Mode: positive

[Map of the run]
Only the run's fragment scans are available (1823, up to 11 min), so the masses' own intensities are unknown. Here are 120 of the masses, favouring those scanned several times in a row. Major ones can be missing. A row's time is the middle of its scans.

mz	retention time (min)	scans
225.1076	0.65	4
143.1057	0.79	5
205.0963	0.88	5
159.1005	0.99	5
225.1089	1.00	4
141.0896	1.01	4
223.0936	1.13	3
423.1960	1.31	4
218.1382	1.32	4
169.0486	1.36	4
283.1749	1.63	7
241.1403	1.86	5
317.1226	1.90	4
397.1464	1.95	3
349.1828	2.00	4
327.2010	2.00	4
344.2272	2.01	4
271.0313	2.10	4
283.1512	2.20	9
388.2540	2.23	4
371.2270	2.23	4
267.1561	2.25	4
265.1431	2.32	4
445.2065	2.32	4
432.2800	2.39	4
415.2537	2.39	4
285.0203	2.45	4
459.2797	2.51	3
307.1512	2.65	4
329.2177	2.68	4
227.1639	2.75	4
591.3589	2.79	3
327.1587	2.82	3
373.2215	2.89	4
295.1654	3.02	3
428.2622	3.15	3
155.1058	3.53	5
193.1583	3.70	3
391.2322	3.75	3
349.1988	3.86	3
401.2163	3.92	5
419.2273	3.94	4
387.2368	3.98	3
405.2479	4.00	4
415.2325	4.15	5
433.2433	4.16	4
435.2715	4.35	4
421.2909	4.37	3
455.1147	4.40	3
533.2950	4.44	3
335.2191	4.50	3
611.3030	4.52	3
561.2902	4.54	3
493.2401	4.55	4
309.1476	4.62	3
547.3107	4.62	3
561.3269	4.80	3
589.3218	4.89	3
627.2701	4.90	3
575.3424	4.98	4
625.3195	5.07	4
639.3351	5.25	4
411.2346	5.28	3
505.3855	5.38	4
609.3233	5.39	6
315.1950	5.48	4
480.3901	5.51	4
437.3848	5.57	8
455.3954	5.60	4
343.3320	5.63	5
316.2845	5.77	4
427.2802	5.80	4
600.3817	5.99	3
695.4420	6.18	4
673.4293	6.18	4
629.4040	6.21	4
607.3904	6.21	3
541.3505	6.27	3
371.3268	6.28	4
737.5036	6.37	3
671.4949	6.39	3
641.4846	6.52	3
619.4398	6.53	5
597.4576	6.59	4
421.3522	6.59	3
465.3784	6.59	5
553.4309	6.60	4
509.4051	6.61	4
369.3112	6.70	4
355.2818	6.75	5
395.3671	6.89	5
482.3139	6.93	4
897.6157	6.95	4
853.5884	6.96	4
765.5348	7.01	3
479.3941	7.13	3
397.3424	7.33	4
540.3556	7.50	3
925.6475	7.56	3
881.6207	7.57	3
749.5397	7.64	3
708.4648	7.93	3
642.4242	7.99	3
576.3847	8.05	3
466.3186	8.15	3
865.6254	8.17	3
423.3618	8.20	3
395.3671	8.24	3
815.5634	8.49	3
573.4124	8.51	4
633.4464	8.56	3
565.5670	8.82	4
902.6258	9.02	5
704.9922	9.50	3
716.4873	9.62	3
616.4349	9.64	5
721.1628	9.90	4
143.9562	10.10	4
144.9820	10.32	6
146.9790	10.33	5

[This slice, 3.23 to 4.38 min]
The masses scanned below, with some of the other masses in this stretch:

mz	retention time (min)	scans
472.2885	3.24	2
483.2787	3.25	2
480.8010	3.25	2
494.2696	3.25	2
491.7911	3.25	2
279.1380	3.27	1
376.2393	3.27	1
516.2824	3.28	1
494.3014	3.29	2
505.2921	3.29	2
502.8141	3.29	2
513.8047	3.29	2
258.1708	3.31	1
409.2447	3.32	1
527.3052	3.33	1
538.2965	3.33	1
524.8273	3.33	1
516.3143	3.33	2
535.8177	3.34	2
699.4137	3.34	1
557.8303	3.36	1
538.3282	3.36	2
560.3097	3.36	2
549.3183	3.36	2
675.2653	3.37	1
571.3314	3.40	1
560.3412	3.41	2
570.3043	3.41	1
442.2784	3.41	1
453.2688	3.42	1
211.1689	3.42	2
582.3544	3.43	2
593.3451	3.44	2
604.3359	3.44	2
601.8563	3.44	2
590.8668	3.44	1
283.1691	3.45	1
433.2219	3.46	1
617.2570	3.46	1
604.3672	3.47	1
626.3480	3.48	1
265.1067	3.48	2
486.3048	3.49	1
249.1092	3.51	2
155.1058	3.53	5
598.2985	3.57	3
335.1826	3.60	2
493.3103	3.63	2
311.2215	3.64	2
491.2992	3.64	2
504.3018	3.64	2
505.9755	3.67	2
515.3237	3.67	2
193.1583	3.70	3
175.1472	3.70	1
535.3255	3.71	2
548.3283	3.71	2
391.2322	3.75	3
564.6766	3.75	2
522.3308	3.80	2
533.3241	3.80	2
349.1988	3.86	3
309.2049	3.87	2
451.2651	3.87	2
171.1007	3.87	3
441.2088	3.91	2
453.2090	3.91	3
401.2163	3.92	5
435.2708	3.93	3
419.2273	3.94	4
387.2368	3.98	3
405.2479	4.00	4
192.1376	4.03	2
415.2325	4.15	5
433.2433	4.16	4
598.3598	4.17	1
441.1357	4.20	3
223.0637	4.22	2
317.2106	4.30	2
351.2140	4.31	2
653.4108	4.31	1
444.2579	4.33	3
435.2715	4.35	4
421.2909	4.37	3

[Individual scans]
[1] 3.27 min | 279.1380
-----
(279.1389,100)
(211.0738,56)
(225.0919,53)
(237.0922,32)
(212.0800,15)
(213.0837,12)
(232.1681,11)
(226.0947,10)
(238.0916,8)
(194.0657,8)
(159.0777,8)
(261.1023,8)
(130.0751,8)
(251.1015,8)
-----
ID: Ion formula C19H19O2+; adduct and structure open. This scan alone may not settle the call.

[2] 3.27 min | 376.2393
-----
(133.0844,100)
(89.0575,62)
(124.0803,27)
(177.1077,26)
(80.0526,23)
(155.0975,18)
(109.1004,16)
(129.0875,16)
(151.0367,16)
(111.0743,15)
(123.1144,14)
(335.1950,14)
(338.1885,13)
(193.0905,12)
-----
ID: Low-mass fragments fit 109.1004 C8H13+. No confident formula. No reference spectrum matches.

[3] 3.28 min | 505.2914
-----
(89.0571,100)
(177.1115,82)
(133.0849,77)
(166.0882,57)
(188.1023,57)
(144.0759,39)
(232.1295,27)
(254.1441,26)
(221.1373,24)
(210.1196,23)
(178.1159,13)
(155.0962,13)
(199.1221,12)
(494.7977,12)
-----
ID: Low-mass fragments fit 144.0759 C5H10N3O2+. No confident formula. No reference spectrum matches.

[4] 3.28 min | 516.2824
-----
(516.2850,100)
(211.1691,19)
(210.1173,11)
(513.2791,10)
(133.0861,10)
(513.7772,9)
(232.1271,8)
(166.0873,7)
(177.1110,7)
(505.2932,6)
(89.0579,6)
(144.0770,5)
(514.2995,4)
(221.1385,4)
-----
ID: Ion formula probably C22H46NO10S+. This scan alone may not settle the call.

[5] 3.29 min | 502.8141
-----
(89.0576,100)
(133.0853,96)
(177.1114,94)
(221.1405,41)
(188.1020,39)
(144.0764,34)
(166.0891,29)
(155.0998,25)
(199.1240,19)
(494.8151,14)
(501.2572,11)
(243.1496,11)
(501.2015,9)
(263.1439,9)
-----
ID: Low-mass fragments fit 144.0764 C5H10N3O2+. No confident formula. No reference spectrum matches.

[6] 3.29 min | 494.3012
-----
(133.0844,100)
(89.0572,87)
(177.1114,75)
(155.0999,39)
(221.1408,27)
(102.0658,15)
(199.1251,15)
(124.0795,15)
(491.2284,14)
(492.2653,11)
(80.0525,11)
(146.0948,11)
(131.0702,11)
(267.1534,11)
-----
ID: Low-mass fragments fit 131.0702 C6H11O3+, 102.0658 C3H8N3O+. No confident formula. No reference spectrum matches.

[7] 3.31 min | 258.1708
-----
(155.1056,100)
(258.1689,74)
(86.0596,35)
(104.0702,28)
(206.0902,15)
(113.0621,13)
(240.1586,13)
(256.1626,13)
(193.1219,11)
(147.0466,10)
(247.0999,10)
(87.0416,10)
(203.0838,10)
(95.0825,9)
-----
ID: Ion C13H24NO4+, likely [M+H]+ of C13H23NO4; structure open. This scan alone may not settle the call. Estimated probability 0.75.
Assigned peaks:
  86.0596: C4H8NO+
  104.0702: C4H10NO2+
  155.1056: C9H15O2+
  193.1219: C12H17O2+
  240.1586: C13H22NO3+ (loss of H2O)
  258.1689: C13H24NO4+ (precursor)

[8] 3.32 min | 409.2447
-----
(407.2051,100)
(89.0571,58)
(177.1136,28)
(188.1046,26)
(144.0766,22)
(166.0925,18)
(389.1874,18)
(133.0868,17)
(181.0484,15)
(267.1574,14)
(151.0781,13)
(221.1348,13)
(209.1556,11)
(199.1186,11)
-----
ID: Ion formula probably C19H37O9+. This scan alone may not settle the call. Much of the strong signal is not assigned to this ion.

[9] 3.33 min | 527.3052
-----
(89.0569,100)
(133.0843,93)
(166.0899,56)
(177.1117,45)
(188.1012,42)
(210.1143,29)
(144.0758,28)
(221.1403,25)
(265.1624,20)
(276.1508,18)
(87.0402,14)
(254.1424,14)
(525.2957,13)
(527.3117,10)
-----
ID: Ion formula probably C24H47O12+. This scan alone may not settle the call. Much of the strong signal is not assigned to this ion.

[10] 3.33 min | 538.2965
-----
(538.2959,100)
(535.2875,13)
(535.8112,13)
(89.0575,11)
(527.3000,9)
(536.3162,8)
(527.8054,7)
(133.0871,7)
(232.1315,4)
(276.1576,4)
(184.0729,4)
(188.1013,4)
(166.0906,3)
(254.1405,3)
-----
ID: Ion formula probably C26H45NNaO9+. This ion alone may not settle the call.

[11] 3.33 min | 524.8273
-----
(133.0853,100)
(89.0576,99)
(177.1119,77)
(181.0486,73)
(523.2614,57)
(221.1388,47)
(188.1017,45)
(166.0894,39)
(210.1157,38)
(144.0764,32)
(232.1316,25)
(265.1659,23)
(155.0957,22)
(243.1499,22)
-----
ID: Low-mass fragments fit 144.0764 C5H10N3O2+. No confident formula. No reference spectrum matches.

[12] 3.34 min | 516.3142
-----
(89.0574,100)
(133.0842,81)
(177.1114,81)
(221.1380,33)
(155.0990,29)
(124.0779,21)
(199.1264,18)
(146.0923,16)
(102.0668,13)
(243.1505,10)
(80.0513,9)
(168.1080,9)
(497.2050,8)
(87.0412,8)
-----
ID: Ion formula probably C26H46NO9+. This scan alone may not settle the call. Much of the strong signal is not assigned to this ion.

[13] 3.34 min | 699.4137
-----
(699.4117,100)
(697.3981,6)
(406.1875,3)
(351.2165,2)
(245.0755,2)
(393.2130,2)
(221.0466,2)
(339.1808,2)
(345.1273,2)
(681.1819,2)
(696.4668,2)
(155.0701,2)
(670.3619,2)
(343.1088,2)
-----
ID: Low-mass fragments fit 155.0701 C8H11O3+. No confident formula. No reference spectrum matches.

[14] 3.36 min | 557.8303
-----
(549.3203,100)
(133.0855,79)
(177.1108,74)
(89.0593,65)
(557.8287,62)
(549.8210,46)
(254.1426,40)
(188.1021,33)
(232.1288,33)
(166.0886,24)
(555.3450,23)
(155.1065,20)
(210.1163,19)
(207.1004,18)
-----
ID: Low-mass fragments fit 155.1065 C9H15O2+, 133.0855 C6H13O3+, 89.0593 C4H9O2+. Commonly read as 133.0855 (polyethylene glycol unit), 89.0593 (polyethylene glycol unit), though other structures fit. No confident formula. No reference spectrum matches.

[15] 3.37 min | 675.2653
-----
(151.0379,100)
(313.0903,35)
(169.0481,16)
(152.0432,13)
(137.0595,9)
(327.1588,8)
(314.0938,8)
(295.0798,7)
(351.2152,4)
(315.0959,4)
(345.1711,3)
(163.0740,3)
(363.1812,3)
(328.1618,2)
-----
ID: Ion formula probably C34H43O14+. This scan alone may not settle the call. Estimated probability 0.85.
Candidates for C34H42O14 [M+H]+, with the chance of each:
  COc1cc(CC(CO)C(CO)Cc2ccc(OC3OC(COC(=O)c4ccc(O)c(OC)c4)C(O)C(O)C3O)c(OC)c2)ccc1O: 15%
  something else: 85%
Assigned peaks:
  137.0595: C8H9O2+
  151.0379: C8H7O3+
  295.0798: C14H15O7+
  313.0903: C14H17O8+
  327.1588: C20H23O4+
  351.2152: C20H31O5+

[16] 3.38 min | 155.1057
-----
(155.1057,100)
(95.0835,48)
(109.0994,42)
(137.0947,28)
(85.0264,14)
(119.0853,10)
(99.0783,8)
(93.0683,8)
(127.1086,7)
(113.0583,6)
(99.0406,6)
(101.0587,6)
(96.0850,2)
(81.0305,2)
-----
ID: Precursor loses H2O to 137.0947, 2 H2O to 119.0853, CH2O2 to 109.0994, C2H4O2 to 95.0835. No confident formula. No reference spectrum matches.

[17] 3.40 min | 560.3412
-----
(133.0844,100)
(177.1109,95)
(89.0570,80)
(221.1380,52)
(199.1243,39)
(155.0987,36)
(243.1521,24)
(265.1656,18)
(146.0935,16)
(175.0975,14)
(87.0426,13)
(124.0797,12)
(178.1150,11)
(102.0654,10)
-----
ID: Ion formula probably C28H50NO10+. This scan alone may not settle the call. Much of the strong signal is not assigned to this ion.

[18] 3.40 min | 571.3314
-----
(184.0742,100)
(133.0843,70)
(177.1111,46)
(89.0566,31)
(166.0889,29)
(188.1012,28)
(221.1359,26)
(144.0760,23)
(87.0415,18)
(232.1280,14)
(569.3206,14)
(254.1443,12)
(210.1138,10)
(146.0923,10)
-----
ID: Low-mass fragments fit 146.0923 C5H12N3O2+, 144.0760 C5H10N3O2+. No confident formula. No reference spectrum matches.

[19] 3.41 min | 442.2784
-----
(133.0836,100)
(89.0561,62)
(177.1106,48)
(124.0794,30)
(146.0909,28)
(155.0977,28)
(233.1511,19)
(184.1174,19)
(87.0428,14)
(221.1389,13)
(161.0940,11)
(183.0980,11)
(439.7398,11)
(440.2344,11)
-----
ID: Ion formula probably C23H40NO7+. This scan alone may not settle the call. Much of the strong signal is not assigned to this ion.

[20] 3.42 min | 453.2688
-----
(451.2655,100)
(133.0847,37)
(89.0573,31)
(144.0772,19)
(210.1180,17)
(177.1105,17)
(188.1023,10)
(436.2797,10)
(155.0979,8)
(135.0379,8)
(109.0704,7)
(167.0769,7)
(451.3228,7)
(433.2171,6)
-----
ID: Ion formula probably C21H41O10+. This scan alone may not settle the call.

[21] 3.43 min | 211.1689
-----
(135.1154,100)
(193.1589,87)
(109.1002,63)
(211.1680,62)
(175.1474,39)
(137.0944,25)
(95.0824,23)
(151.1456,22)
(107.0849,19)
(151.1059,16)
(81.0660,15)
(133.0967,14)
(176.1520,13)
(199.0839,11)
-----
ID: Ion formula C13H23O2+; adduct and structure open. This scan alone may not settle the call.

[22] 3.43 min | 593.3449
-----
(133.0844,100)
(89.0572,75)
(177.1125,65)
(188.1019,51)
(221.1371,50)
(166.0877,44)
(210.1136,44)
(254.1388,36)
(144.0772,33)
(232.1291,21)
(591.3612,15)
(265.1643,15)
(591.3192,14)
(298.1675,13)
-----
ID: No confident formula. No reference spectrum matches.

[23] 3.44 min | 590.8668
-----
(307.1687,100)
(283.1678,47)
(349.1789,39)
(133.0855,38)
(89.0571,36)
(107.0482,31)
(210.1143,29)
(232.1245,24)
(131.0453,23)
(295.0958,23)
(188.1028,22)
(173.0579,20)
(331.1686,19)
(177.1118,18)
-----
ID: Low-mass fragments fit 133.0855 C6H13O3+. Commonly read as 133.0855 (polyethylene glycol unit), though other structures fit. No confident formula. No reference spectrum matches.

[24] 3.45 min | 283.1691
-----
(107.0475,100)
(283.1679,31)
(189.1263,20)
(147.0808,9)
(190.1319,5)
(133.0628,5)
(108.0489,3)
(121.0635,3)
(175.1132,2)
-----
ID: Ion formula C19H23O2+; adduct and structure open. This scan alone may not settle the call. Much of the strong signal is not assigned to this ion.

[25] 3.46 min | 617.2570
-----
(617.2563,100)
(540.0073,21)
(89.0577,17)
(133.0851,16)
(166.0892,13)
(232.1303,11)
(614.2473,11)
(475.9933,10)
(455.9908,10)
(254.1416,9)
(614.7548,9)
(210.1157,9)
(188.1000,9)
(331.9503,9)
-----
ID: Ion formula probably C30H42NaO12+. This scan alone may not settle the call.

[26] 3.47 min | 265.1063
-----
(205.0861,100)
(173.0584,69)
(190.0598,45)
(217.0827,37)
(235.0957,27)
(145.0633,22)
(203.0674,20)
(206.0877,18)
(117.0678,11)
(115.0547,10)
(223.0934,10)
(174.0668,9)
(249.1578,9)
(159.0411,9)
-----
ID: Ion formula C14H17O5+; adduct and structure open. This scan alone may not settle the call. Estimated probability 0.95.
Assigned peaks:
  115.0547: C9H7+
  173.0584: C11H9O2+ (loss of C3H8O3)
  205.0861: C12H13O3+ (loss of C2H4O2)
  235.0957: C13H15O4+ (loss of CH2O)

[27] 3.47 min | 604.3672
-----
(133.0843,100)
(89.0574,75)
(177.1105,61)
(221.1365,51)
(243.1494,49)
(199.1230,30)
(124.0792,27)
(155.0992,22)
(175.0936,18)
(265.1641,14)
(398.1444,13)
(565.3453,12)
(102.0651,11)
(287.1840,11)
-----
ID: Ion formula probably C30H54NO11+. This scan alone may not settle the call. Much of the strong signal is not assigned to this ion.

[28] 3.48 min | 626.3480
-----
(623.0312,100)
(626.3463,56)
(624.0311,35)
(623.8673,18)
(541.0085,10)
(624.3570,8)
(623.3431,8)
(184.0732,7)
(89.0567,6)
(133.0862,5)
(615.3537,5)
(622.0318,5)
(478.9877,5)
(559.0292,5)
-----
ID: Ion formula probably C30H53NNaO11+. This ion alone may not settle the call. Much of the strong signal is not assigned to this ion.

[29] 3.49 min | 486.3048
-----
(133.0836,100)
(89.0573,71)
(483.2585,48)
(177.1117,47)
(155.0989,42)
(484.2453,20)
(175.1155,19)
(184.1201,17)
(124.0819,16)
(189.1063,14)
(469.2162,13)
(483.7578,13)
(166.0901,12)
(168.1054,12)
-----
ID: Ion formula probably C25H44NO8+. This scan alone may not settle the call. Much of the strong signal is not assigned to this ion.

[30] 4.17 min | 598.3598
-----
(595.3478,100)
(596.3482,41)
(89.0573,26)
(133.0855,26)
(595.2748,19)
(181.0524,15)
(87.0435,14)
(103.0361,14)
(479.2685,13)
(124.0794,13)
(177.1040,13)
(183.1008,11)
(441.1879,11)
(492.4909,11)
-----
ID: Ion formula probably C31H52NO10+. The call may need more than this one scan. Much of the strong signal is not assigned to this ion.

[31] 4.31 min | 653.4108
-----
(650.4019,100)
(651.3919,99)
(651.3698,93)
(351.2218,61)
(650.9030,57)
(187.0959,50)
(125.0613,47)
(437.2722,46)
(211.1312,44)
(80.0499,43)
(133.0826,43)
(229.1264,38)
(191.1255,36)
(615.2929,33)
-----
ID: Low-mass fragments fit 80.0499 C5H6N+. No confident formula. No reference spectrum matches.

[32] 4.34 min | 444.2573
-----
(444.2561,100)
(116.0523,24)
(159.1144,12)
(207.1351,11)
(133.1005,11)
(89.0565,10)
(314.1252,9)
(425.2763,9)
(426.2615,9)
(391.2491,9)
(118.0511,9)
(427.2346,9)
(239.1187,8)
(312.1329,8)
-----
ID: Low-mass fragments fit 133.1005 C10H13+. No confident formula. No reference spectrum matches.

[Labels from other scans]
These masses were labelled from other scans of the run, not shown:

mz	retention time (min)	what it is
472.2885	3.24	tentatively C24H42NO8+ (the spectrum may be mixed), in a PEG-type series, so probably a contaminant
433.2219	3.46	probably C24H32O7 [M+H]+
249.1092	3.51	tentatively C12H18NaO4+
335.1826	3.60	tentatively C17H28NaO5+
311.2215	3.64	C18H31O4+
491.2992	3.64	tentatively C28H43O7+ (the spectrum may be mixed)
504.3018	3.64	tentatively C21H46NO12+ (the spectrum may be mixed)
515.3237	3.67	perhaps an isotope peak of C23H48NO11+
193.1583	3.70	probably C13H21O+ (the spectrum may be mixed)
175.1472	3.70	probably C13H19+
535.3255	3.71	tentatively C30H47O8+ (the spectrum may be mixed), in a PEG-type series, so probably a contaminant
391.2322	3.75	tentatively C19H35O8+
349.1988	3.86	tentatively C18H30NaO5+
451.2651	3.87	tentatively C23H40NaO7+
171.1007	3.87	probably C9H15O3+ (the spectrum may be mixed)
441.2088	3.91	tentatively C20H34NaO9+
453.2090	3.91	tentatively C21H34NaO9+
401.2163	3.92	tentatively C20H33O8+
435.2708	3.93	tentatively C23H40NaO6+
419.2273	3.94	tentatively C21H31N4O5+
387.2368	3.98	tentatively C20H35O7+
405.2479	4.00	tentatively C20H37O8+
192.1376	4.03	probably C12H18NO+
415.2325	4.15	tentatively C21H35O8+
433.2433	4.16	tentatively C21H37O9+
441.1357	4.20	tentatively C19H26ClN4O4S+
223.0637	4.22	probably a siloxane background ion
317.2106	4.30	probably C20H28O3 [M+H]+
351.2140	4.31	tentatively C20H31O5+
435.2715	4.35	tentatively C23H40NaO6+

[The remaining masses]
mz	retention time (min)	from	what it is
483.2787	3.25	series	probably a PEG-type polymer or detergent, one of a series 44.026 Da apart in neutral mass
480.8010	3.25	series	probably a PEG-type polymer or detergent, one of a series 44.026 Da apart in neutral mass
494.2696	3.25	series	probably a PEG-type polymer or detergent, one of a series 44.026 Da apart in neutral mass
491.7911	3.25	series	probably a PEG-type polymer or detergent, one of a series 44.026 Da apart in neutral mass
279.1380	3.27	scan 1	probably C19H19O2+
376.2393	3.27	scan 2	unassigned
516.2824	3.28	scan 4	tentatively C22H46NO10S+, in a PEG-type series, so probably a contaminant
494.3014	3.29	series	probably a PEG-type polymer or detergent, one of a series 44.026 Da apart in neutral mass
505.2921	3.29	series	probably a PEG-type polymer or detergent, one of a series 44.026 Da apart in neutral mass
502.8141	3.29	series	probably a PEG-type polymer or detergent, one of a series 44.026 Da apart in neutral mass
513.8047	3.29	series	probably a PEG-type polymer or detergent, one of a series 44.026 Da apart in neutral mass
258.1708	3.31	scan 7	probably C13H23NO4 [M+H]+
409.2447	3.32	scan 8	tentatively C19H37O9+ (the spectrum may be mixed)
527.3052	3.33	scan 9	tentatively C24H47O12+ (the spectrum may be mixed), in a PEG-type series, so probably a contaminant
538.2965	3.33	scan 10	tentatively C26H45NNaO9+, in a PEG-type series, so probably a contaminant
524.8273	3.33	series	probably a PEG-type polymer or detergent, one of a series 44.026 Da apart in neutral mass
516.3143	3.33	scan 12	tentatively C26H46NO9+ (the spectrum may be mixed), in a PEG-type series, so probably a contaminant
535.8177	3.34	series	probably a PEG-type polymer or detergent, one of a series 44.026 Da apart in neutral mass
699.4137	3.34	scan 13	unassigned
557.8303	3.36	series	probably a PEG-type polymer or detergent, one of a series 44.026 Da apart in neutral mass
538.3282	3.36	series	probably a PEG-type polymer or detergent, one of a series 44.026 Da apart in neutral mass
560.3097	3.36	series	probably a PEG-type polymer or detergent, one of a series 44.026 Da apart in neutral mass
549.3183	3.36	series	probably a PEG-type polymer or detergent, one of a series 44.026 Da apart in neutral mass
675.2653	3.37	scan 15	tentatively C34H43O14+
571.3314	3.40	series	probably a PEG-type polymer or detergent, one of a series 44.026 Da apart in neutral mass
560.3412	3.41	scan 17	tentatively C28H50NO10+ (the spectrum may be mixed), in a PEG-type series, so probably a contaminant
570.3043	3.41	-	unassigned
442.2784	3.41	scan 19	tentatively C23H40NO7+ (the spectrum may be mixed)
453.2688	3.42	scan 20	tentatively C21H41O10+
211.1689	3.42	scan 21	probably C13H23O2+
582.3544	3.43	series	probably a PEG-type polymer or detergent, one of a series 44.026 Da apart in neutral mass
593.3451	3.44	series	probably a PEG-type polymer or detergent, one of a series 44.026 Da apart in neutral mass
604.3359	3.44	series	probably a PEG-type polymer or detergent, one of a series 44.026 Da apart in neutral mass
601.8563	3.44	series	probably a PEG-type polymer or detergent, one of a series 44.026 Da apart in neutral mass
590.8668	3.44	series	probably a PEG-type polymer or detergent, one of a series 44.026 Da apart in neutral mass
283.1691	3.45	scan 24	probably C19H23O2+ (the spectrum may be mixed)
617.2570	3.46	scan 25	tentatively C30H42NaO12+
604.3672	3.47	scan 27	tentatively C30H54NO11+ (the spectrum may be mixed), in a PEG-type series, so probably a contaminant
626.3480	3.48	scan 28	tentatively C30H53NNaO11+ (the spectrum may be mixed), in a PEG-type series, so probably a contaminant
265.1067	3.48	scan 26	probably C14H17O5+
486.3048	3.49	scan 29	tentatively C25H44NO8+ (the spectrum may be mixed)
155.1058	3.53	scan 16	unassigned
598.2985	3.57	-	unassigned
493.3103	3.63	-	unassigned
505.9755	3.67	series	probably a PEG-type polymer or detergent, one of a series 44.026 Da apart in neutral mass
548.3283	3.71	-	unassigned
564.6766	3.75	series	probably a PEG-type polymer or detergent, one of a series 44.026 Da apart in neutral mass
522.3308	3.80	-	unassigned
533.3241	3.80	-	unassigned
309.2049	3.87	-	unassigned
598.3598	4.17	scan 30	tentatively C31H52NO10+ (the spectrum may be mixed)
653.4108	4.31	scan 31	unassigned
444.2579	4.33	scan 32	unassigned
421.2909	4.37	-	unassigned